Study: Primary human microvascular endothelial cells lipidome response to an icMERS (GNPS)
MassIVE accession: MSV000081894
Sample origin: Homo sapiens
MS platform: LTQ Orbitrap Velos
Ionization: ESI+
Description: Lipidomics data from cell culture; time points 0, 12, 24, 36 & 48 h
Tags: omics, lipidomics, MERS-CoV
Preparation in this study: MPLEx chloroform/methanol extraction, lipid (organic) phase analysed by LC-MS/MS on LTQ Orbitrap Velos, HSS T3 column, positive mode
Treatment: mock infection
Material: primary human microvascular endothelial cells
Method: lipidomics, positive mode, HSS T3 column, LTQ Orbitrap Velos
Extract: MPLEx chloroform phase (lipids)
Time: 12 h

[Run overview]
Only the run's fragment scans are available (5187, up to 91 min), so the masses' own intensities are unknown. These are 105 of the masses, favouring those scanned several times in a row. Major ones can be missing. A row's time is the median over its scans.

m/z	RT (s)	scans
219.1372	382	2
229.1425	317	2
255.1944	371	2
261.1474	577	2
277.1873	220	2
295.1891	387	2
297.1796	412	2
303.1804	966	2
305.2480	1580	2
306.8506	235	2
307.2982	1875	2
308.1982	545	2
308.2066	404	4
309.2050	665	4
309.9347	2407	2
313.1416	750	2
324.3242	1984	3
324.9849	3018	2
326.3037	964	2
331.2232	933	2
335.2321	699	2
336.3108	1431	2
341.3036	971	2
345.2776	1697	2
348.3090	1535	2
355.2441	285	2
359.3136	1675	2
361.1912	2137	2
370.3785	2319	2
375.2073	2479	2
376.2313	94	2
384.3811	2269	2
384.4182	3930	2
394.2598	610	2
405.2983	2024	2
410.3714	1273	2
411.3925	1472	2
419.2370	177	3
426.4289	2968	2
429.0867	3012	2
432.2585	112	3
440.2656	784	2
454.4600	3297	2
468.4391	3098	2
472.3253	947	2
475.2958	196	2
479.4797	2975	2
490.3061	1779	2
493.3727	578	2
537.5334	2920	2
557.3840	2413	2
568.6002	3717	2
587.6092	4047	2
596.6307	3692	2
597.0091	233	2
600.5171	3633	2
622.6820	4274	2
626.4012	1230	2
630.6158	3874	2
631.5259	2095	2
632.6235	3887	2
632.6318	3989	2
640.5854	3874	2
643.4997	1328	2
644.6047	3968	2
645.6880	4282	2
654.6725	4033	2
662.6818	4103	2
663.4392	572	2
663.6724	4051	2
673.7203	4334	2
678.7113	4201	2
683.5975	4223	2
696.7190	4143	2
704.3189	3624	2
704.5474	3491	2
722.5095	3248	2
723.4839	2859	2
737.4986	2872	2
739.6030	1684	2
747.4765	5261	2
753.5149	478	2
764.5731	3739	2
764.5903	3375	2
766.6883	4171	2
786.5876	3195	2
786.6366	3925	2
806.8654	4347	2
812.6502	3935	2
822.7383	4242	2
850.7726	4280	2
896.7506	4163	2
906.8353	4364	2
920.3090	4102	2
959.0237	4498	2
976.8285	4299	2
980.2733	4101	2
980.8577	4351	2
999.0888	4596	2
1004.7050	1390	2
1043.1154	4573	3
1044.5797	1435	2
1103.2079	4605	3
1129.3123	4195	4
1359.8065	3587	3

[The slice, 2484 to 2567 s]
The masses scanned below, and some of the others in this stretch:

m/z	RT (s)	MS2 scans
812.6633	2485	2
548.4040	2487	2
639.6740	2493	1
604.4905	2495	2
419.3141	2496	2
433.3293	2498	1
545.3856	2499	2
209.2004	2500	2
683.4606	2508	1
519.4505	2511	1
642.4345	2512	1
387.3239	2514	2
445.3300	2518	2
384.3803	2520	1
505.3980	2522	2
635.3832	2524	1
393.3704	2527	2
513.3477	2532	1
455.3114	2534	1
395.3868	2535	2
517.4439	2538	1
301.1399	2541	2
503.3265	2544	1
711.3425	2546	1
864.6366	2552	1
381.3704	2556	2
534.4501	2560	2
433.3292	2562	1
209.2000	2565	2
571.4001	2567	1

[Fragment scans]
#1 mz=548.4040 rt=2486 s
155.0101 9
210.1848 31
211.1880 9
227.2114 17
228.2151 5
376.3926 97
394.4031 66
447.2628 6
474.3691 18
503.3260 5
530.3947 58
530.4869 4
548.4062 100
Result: Level 4: C29H58NO6P | [M+H]+.
Annotated peaks: 155.0101 C3H8O5P+ | 210.1848 C13H24NO+ | 376.3926 C26H50N+ | 394.4031 C26H52NO+ | 474.3691 C26H53NO4P+ | 530.3947 C29H57NO5P+ | 548.4062 C29H59NO6P+ (precursor)

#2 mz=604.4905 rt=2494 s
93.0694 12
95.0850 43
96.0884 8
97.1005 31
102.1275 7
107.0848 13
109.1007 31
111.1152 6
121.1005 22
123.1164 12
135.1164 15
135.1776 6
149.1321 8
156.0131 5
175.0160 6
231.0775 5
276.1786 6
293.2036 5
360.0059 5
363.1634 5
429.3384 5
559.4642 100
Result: Tentative composition C37H66NO5+. Confidence 0.51.
Annotated peaks: 93.0694 C7H9+ | 95.0850 C7H11+ | 97.1005 C7H13+ | 107.0848 C8H11+ | 109.1007 C8H13+ | 121.1005 C9H13+ | 123.1164 C9H15+ | 135.1164 C10H15+ | 149.1321 C11H17+ | 276.1786 C13H26NO5+

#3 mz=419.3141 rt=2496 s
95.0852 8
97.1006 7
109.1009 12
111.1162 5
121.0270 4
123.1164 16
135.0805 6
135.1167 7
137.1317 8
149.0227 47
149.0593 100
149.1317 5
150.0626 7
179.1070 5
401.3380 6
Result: The ion is C26H43O4+. Confidence 0.98.
Annotated peaks: 95.0852 C7H11+ | 97.1006 C7H13+ | 109.1009 C8H13+ | 111.1162 C8H15+ | 121.0270 C7H5O2+ | 123.1164 C9H15+ | 135.0805 C9H11O+ | 135.1167 C10H15+ | 137.1317 C10H17+ | 149.0227 C8H5O3+ | 149.0593 C9H9O2+ | 149.1317 C11H17+ | 179.1070 C11H15O2+

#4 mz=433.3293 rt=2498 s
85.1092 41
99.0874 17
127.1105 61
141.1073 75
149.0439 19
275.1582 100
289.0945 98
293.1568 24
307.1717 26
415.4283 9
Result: Tentative composition C27H45O4+. Much of the strong signal is not assigned to this ion.

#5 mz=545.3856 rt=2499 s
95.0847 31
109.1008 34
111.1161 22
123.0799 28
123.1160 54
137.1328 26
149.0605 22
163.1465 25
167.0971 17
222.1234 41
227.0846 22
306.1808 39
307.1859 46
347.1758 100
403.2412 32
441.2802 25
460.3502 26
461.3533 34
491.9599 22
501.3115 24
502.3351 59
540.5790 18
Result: By mass alone: 137.1328 C10H17+, 123.1160 C9H15+, 123.0799 C8H11O+, 111.1161 C8H15+, 109.1008 C8H13+, 95.0847 C7H11+.

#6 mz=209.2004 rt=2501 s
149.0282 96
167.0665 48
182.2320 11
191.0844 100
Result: The ion is C13H25N2+. This scan alone may not settle the call. Much of the strong signal is not assigned to this ion.

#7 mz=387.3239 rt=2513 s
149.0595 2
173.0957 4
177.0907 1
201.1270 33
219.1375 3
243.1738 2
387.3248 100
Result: Tentative composition C26H43O2+. Confidence 0.64.
Annotated peaks: 149.0595 C9H9O2+ | 173.0957 C12H13O+ | 177.0907 C11H13O2+ | 201.1270 C14H17O+ | 219.1375 C14H19O2+ | 243.1738 C17H23O+ | 387.3248 C26H43O2+ (precursor)

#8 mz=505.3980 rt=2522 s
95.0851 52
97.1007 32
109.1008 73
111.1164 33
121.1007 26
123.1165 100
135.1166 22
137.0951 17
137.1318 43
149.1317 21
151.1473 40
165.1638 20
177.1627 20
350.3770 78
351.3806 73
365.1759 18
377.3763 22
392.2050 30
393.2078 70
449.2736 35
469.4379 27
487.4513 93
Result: Tentative composition C30H53N2O4+. Confidence 0.61.
Annotated peaks: 95.0851 C7H11+ | 97.1007 C7H13+ | 109.1008 C8H13+ | 111.1164 C8H15+ | 121.1007 C9H13+ | 123.1165 C9H15+ | 135.1166 C10H15+ | 137.0951 C9H13O+ | 137.1318 C10H17+ | 149.1317 C11H17+ | 151.1473 C11H19+ | 165.1638 C12H21+ | 177.1627 C13H21+ | 350.3770 C24H48N+ | 377.3763 C26H49O+

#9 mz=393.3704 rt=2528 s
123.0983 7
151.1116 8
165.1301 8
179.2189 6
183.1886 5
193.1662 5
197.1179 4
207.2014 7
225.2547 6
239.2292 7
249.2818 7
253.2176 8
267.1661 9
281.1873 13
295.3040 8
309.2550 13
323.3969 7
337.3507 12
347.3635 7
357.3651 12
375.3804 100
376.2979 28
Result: Tentative composition C26H49O2+. This scan alone may not settle the call. Much of the strong signal is not assigned to this ion.

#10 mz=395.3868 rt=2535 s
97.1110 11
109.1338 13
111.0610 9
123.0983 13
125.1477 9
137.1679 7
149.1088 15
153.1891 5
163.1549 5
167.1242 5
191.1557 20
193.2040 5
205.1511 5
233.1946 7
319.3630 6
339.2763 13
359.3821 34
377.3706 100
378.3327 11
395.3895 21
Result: Tentative composition C26H51O2+.

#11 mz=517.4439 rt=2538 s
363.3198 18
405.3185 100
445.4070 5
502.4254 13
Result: Tentative formulas, best first: C30H61O6+, score 0.45.

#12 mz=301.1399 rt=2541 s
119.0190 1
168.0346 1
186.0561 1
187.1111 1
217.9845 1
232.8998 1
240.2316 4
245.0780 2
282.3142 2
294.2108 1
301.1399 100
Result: Tentative composition C16H22NaO4+. This scan alone may not settle the call.

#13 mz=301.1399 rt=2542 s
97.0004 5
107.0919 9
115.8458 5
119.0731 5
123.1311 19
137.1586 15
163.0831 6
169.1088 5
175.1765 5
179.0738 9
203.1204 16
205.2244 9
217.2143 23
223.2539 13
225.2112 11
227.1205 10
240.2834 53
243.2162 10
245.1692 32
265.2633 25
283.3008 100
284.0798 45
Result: Tentative composition C16H22NaO4+. This scan alone may not settle the call.

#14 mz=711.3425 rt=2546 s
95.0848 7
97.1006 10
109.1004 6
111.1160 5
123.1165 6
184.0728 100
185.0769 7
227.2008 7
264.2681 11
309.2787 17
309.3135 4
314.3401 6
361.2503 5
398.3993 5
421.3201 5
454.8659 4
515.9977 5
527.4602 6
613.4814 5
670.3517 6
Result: By mass alone: 123.1165 C9H15+, 109.1004 C8H13+, 97.1006 C7H13+, 95.0848 C7H11+.

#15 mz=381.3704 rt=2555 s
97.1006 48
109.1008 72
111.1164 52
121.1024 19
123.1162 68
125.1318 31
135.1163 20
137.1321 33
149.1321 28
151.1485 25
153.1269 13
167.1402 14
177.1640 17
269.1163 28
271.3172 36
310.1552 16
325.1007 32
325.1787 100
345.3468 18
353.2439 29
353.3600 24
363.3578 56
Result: Tentative composition C25H49O2+. This scan alone may not settle the call.

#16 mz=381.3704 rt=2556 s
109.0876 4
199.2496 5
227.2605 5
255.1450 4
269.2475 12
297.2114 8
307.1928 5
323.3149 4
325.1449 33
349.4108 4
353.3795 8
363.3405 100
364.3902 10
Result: Tentative composition C25H49O2+. This scan alone may not settle the call. Much of the strong signal is not assigned to this ion.

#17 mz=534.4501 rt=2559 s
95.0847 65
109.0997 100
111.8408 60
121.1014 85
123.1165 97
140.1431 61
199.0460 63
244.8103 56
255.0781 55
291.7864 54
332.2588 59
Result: Tentative composition C33H60NO4+.

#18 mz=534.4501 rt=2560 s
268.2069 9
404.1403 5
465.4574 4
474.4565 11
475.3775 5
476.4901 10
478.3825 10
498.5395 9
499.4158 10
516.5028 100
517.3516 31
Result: Tentative composition C33H60NO4+. Much of the strong signal is not assigned to this ion.

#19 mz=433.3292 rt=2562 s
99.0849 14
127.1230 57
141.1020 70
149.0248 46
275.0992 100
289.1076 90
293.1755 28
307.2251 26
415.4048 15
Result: Tentative composition C27H45O4+. Much of the strong signal is not assigned to this ion.

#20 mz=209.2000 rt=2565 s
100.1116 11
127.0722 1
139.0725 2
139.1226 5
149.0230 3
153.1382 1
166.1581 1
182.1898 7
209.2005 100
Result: Likely formula C13H24N2 ([M+H]+, ion C13H25N2+). Confidence 0.81.
Annotated peaks: 100.1116 C6H14N+ | 139.1226 C8H15N2+ | 153.1382 C9H17N2+ | 166.1581 C11H20N+ | 182.1898 C12H24N+ | 209.2005 C13H25N2+ (precursor)

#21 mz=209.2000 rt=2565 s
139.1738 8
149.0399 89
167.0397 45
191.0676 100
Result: The ion is C13H25N2+. This scan alone may not settle the call. Much of the strong signal is not assigned to this ion.

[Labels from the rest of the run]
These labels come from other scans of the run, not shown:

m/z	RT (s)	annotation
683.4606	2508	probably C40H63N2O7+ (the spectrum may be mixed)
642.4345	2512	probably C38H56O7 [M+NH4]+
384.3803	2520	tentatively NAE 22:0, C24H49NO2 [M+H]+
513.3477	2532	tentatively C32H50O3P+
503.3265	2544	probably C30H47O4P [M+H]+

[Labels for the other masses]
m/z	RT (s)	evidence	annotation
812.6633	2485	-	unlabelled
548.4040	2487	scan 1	probably C29H58NO6P [M+H]+
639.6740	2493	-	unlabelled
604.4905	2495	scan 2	tentatively C37H66NO5+
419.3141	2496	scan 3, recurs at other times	C26H43O4+ (perhaps background, or a peak's tail)
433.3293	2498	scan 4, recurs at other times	tentatively C27H45O4+ (the spectrum may be mixed) (perhaps background, or a peak's tail)
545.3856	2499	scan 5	unlabelled
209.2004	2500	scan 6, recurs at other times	probably C13H25N2+ (the spectrum may be mixed) (perhaps background, or a peak's tail)
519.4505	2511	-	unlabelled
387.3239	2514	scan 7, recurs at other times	tentatively C26H43O2+ (perhaps background, or a peak's tail)
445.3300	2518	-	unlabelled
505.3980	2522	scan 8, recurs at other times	tentatively C30H53N2O4+ (perhaps background, or a peak's tail)
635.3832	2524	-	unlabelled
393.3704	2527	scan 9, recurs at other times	tentatively C26H49O2+ (the spectrum may be mixed) (perhaps background, or a peak's tail)
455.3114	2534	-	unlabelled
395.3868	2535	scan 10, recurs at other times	tentatively C26H51O2+ (perhaps background, or a peak's tail)
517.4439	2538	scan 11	unlabelled
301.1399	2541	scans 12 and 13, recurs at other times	tentatively C16H22NaO4+ (perhaps background, or a peak's tail)
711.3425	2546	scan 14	unlabelled
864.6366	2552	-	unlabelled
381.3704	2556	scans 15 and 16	tentatively C25H49O2+
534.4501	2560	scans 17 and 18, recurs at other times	tentatively C33H60NO4+ (perhaps background, or a peak's tail)
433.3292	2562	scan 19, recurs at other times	tentatively C27H45O4+ (the spectrum may be mixed) (perhaps background, or a peak's tail)
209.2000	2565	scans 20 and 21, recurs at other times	probably C13H24N2 [M+H]+ (perhaps background, or a peak's tail)
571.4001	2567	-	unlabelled